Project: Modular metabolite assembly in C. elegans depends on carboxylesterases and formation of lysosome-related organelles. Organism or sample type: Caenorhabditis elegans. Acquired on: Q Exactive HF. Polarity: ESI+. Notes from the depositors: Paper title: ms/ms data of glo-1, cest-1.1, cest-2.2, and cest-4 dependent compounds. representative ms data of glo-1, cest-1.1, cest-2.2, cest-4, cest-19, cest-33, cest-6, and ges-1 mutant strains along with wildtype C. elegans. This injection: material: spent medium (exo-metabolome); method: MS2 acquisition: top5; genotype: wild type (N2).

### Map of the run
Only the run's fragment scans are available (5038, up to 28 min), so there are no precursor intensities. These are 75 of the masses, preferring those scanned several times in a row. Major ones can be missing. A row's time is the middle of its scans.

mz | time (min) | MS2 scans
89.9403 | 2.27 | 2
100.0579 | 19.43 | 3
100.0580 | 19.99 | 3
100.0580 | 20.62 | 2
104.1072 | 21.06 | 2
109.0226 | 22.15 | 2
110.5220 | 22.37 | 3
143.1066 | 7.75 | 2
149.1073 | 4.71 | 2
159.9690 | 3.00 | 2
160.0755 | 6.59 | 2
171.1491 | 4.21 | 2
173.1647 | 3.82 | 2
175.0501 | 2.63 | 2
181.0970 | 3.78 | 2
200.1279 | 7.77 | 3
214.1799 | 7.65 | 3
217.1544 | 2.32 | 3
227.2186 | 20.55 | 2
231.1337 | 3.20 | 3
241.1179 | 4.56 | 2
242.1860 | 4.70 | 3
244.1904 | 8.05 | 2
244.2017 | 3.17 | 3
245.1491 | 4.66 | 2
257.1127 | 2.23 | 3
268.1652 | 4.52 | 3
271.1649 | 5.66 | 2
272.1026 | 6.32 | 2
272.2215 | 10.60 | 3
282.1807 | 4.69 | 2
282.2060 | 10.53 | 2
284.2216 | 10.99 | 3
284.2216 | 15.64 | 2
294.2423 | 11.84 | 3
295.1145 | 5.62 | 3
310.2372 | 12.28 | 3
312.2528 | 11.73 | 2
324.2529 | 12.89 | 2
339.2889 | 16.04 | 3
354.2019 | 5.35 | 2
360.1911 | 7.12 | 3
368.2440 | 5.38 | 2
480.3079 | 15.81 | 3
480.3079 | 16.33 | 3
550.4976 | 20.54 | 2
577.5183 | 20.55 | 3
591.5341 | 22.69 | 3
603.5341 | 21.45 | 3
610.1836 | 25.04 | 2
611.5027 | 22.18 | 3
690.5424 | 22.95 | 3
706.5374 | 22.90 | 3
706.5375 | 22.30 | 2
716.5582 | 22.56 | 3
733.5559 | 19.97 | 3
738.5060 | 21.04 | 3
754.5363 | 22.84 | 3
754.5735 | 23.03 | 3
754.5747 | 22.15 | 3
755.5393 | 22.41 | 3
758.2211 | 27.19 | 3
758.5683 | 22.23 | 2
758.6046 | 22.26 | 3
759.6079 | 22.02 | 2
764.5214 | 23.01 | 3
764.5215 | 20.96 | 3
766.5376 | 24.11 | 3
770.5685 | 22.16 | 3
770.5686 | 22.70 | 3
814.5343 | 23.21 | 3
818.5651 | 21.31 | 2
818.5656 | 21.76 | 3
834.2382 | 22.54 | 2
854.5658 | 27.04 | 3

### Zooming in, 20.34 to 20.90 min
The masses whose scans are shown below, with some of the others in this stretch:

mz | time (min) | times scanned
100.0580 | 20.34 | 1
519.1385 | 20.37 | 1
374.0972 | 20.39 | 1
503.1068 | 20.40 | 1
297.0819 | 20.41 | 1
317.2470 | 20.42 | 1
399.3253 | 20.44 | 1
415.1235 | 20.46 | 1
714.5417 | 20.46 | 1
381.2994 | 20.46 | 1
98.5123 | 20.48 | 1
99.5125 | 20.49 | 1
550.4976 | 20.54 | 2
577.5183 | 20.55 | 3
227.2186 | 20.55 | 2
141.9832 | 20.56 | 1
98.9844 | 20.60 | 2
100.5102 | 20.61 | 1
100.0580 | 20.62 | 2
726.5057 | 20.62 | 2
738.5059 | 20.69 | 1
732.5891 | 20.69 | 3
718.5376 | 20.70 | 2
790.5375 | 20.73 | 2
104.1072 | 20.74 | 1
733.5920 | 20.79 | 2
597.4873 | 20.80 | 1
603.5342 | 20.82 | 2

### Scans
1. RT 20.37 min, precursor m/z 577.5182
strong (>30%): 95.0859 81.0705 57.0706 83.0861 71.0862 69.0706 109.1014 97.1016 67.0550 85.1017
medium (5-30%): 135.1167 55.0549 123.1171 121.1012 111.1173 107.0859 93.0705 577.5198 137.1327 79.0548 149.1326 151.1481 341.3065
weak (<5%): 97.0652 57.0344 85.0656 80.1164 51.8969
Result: Tentative composition C37H69O4+.
Assigned peaks: 577.5198: C37H69O4+ (precursor); 341.3065: C21H41O3+; 151.1481: C11H19+; 149.1326: C11H17+; 137.1327: C10H17+; 135.1167: C10H15+; 123.1171: C9H15+; 121.1012: C9H13+; 111.1173: C8H15+; 109.1014: C8H13+; 107.0859: C8H11+; 97.1016: C7H13+; 97.0652: C6H9O+; 95.0859: C7H11+; 93.0705: C7H9+; 85.1017: C6H13+; 85.0656: C5H9O+; 83.0861: C6H11+; 81.0705: C6H9+; 79.0548: C6H7+; 71.0862: C5H11+; 69.0706: C5H9+; 67.0550: C5H7+; 57.0706: C4H9+; 57.0344: C3H5O+; 55.0549: C4H7+

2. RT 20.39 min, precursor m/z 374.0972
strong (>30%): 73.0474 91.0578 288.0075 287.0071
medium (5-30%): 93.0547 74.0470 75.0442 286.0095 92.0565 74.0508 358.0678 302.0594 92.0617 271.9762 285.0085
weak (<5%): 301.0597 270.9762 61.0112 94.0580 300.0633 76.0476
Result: Fragments with one fitting formula: 93.0547 C3H9O3+, 75.0442 C3H7O2+.

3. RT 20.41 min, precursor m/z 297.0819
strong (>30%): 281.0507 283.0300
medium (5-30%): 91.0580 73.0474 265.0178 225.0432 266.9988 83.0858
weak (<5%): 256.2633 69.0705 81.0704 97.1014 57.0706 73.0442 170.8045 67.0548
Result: Reads as iron adduct ion (FeC10H25O4S+). Confidence 0.68.

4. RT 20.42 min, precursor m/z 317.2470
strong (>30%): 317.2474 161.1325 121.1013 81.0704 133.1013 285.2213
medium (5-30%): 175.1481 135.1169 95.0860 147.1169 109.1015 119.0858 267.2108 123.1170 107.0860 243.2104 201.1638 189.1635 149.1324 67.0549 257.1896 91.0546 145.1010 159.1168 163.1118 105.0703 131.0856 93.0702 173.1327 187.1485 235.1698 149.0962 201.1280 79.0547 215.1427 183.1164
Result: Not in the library, but it fragments like FA 20:5 ethyl ester offset by -14.0157 = -CH2. 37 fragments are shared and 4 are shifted. Likely C21H32O2, observed as [M+H]+. Suggests one CH2 fewer (demethylated form or lower homolog).
Assigned peaks: 317.2474: C21H33O2+ (precursor); 285.2213: C20H29O+ (CH4O lost); 267.2108: C20H27+; 201.1638: C15H21+; 201.1280: C14H17O+; 189.1635: C14H21+; 187.1485: C14H19+; 175.1481: C13H19+; 173.1327: C13H17+; 163.1118: C11H15O+; 161.1325: C12H17+; 159.1168: C12H15+; 149.1324: C11H17+; 149.0962: C10H13O+; 147.1169: C11H15+; 145.1010: C11H13+; 135.1169: C10H15+; 133.1013: C10H13+; 131.0856: C10H11+; 123.1170: C9H15+; 121.1013: C9H13+; 119.0858: C9H11+; 109.1015: C8H13+; 107.0860: C8H11+; 105.0703: C8H9+; 95.0860: C7H11+; 93.0702: C7H9+; 91.0546: C7H7+; 81.0704: C6H9+; 79.0547: C6H7+; 67.0549: C5H7+

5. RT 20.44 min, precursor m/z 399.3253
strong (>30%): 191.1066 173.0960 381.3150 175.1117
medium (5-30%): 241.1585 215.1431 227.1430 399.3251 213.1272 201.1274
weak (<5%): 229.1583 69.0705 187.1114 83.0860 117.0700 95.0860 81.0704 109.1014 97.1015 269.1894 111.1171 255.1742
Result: C27H43O2+; most likely C27H42O2 as [M+H]+. No structure assigned. Confidence 0.90. Likely class: Steroids and steroid derivatives.
Assigned peaks: 399.3251: C27H43O2+ (precursor); 241.1585: C17H21O+; 227.1430: C16H19O+; 215.1431: C15H19O+; 213.1272: C15H17O+; 201.1274: C14H17O+; 191.1066: C12H15O2+; 187.1114: C13H15O+; 175.1117: C12H15O+; 173.0960: C12H13O+; 117.0700: C9H9+; 95.0860: C7H11+; 83.0860: C6H11+; 69.0705: C5H9+
Structure candidates for C27H42O2 [M+H]+, most likely first: CC(C)CCCC(C)C1CCC2C3=C(CCC21C)C1(C)CCC(O)CC1=CC3=O (44%); CC1=C(C=CC2=CCCC3(C)C2CCC3C(C)CCCC(C)C)CC(O)CC1=O (6%); none of these (50%)

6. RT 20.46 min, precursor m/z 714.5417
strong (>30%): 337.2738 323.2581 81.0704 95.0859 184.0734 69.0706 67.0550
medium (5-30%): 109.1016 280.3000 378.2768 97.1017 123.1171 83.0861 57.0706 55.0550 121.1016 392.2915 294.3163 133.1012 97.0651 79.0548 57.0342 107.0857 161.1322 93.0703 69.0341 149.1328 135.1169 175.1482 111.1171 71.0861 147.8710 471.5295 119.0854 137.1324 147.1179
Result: Ion formula C40H77NO7P+; adduct and structure open. Confidence 0.98. Likely class: Glycerophospholipids.
Assigned peaks: 378.2768: C19H41NO4P+; 337.2738: C21H37O3+; 323.2581: C20H35O3+; 294.3163: C20H40N+; 280.3000: C19H38N+; 184.0734: C5H15NO4P+; 175.1482: C13H19+; 161.1322: C12H17+; 149.1328: C11H17+; 147.1179: C11H15+; 137.1324: C10H17+; 135.1169: C10H15+; 133.1012: C10H13+; 123.1171: C9H15+; 121.1016: C9H13+; 119.0854: C9H11+; 111.1171: C8H15+; 109.1016: C8H13+; 107.0857: C8H11+; 97.1017: C7H13+; 97.0651: C6H9O+; 95.0859: C7H11+; 93.0703: C7H9+; 83.0861: C6H11+; 81.0704: C6H9+; 79.0548: C6H7+; 71.0861: C5H11+; 69.0706: C5H9+; 69.0341: C4H5O+; 67.0550: C5H7+; 57.0706: C4H9+; 57.0342: C3H5O+; 55.0550: C4H7+

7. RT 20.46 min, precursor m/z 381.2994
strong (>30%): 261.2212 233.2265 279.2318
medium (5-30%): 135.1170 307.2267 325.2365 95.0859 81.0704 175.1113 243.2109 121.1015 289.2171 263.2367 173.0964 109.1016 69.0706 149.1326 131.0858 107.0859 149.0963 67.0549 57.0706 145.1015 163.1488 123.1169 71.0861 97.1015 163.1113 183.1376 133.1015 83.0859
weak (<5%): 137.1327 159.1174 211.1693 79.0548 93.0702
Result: Tentative composition C23H41O4+. Confidence 0.55.
Assigned peaks: 307.2267: C19H31O3+ (C4H10O lost); 279.2318: C18H31O2+; 263.2367: C18H31O+; 261.2212: C18H29O+; 233.2265: C17H29+; 211.1693: C13H23O2+; 183.1376: C11H19O2+; 175.1113: C12H15O+; 173.0964: C12H13O+; 163.1488: C12H19+; 163.1113: C11H15O+; 159.1174: C12H15+; 149.1326: C11H17+; 149.0963: C10H13O+; 145.1015: C11H13+; 137.1327: C10H17+; 135.1170: C10H15+; 133.1015: C10H13+; 131.0858: C10H11+; 123.1169: C9H15+; 121.1015: C9H13+; 109.1016: C8H13+; 107.0859: C8H11+; 97.1015: C7H13+; 95.0859: C7H11+; 93.0702: C7H9+; 83.0859: C6H11+; 81.0704: C6H9+; 79.0548: C6H7+; 71.0861: C5H11+; 69.0706: C5H9+; 67.0549: C5H7+; 57.0706: C4H9+

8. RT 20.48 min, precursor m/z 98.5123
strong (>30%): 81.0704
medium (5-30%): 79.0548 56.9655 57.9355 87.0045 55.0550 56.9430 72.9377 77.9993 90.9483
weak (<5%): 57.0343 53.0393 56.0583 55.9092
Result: Not annotated.

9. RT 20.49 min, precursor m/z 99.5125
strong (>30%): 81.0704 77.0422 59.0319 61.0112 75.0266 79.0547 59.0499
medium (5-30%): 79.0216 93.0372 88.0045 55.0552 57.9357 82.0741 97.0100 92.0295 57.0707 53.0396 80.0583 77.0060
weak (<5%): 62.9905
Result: No confident match or formula.

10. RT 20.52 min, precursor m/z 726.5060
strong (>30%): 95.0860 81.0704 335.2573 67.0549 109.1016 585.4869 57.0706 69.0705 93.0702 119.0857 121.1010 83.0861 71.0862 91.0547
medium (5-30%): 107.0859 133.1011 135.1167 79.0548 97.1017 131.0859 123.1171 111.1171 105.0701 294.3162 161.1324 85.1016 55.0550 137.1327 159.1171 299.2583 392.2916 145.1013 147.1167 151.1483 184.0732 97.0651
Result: Ion formula C40H73NO8P+; adduct and structure open. Confidence 0.99. Likely class: Glycerophospholipids.
Assigned peaks: 299.2583: C18H35O3+; 294.3162: C20H40N+; 184.0732: C5H15NO4P+; 161.1324: C12H17+; 159.1171: C12H15+; 151.1483: C11H19+; 147.1167: C11H15+; 145.1013: C11H13+; 137.1327: C10H17+; 135.1167: C10H15+; 133.1011: C10H13+; 131.0859: C10H11+; 123.1171: C9H15+; 121.1010: C9H13+; 119.0857: C9H11+; 111.1171: C8H15+; 109.1016: C8H13+; 107.0859: C8H11+; 105.0701: C8H9+; 97.1017: C7H13+; 97.0651: C6H9O+; 95.0860: C7H11+; 93.0702: C7H9+; 91.0547: C7H7+; 85.1016: C6H13+; 83.0861: C6H11+; 81.0704: C6H9+; 79.0548: C6H7+; 71.0862: C5H11+; 69.0705: C5H9+; 67.0549: C5H7+; 57.0706: C4H9+; 55.0550: C4H7+

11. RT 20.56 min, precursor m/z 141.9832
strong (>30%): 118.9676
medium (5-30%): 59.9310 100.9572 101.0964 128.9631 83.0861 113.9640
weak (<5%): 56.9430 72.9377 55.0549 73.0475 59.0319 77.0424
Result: Reads as inorganic or metal-containing ion. Confidence 0.80.

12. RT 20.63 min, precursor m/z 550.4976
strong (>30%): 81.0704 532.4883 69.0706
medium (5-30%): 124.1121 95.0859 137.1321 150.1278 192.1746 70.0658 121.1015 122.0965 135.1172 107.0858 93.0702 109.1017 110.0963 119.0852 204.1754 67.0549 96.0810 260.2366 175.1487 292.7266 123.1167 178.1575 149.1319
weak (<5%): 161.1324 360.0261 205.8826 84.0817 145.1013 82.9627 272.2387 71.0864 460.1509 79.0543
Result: Mass differences fit H2O to 532.4883. Fragments with one fitting formula: 150.1278 C10H16N+, 135.1172 C10H15+, 124.1121 C8H14N+, 122.0965 C8H12N+, 121.1015 C9H13+, 110.0963 C7H12N+, 109.1017 C8H13+, 107.0858 C8H11+, 96.0810 C6H10N+, 95.0859 C7H11+, 93.0702 C7H9+, 81.0704 C6H9+, 70.0658 C4H8N+, 67.0549 C5H7+. Possible markers: 70.0658 (proline immonium).

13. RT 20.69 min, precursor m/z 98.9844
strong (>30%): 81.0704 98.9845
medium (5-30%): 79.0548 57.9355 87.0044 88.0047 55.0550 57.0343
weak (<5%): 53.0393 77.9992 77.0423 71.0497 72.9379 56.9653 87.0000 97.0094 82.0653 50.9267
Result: Ion formula H4O4P+; adduct and structure open. May be an in-source fragment. Some main peaks are unassigned, so the spectrum may be mixed.

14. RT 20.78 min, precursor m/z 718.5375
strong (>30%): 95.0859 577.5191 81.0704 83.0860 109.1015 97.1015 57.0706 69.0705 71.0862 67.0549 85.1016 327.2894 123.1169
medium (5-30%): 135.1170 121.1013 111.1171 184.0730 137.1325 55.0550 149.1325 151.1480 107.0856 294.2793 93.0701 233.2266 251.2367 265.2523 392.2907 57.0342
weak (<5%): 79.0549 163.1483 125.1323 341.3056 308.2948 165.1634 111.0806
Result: Ion formula C39H77NO8P+; adduct and structure open. Confidence 1.00. Likely class: Glycerophospholipids.
Assigned peaks: 577.5191: C37H69O4+; 341.3056: C21H41O3+; 327.2894: C20H39O3+; 308.2948: C20H38NO+; 294.2793: C19H36NO+; 251.2367: C17H31O+; 233.2266: C17H29+; 184.0730: C5H15NO4P+; 165.1634: C12H21+; 163.1483: C12H19+; 151.1480: C11H19+; 149.1325: C11H17+; 137.1325: C10H17+; 135.1170: C10H15+; 125.1323: C9H17+; 123.1169: C9H15+; 121.1013: C9H13+; 111.1171: C8H15+; 111.0806: C7H11O+; 109.1015: C8H13+; 107.0856: C8H11+; 97.1015: C7H13+; 95.0859: C7H11+; 93.0701: C7H9+; 85.1016: C6H13+; 83.0860: C6H11+; 81.0704: C6H9+; 79.0549: C6H7+; 71.0862: C5H11+; 69.0705: C5H9+; 67.0549: C5H7+; 57.0706: C4H9+; 57.0342: C3H5O+; 55.0550: C4H7+

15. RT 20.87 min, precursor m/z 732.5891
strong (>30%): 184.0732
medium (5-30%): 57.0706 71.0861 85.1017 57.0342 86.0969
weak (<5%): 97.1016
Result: Lipid: PC O-33:1 (C41H82NO7P, [M+H]+).
Assigned peaks: 184.0732: C5H15NO4P+; 86.0969: C5H12N+; 85.1017: C6H13+; 71.0861: C5H11+; 57.0706: C4H9+; 57.0342: C3H5O+

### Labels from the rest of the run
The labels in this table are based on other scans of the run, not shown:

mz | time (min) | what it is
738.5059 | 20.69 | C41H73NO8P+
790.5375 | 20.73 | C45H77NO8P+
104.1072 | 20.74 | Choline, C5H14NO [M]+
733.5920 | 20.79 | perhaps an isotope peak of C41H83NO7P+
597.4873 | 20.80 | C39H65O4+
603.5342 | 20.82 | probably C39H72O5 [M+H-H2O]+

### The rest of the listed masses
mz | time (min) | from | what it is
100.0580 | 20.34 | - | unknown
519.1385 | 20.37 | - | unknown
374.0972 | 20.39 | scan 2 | unknown
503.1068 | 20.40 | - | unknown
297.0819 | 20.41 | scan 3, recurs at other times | probably an iron adduct ion (perhaps background, or a peak's tail)
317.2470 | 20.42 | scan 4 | probably C21H32O2 [M+H]+
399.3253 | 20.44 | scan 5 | probably C27H42O2 [M+H]+
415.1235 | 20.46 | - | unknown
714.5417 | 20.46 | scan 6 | C40H77NO7P+
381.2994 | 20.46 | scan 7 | tentatively C23H41O4+
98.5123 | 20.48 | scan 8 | unknown
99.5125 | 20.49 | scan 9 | unknown
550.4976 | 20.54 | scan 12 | unknown
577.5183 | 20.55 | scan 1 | tentatively C37H69O4+
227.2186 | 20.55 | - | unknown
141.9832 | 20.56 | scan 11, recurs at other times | probably an inorganic or metal-containing ion (perhaps background, or a peak's tail)
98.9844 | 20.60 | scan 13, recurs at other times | probably H4O4P+ (the spectrum may be mixed) (perhaps background, or a peak's tail)
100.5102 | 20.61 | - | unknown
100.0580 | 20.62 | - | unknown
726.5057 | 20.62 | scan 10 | C40H73NO8P+
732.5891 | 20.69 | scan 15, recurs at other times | PC O-33:1, C41H82NO7P [M+H]+ (perhaps background, or a peak's tail)
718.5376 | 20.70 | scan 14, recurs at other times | C39H77NO8P+ (perhaps background, or a peak's tail)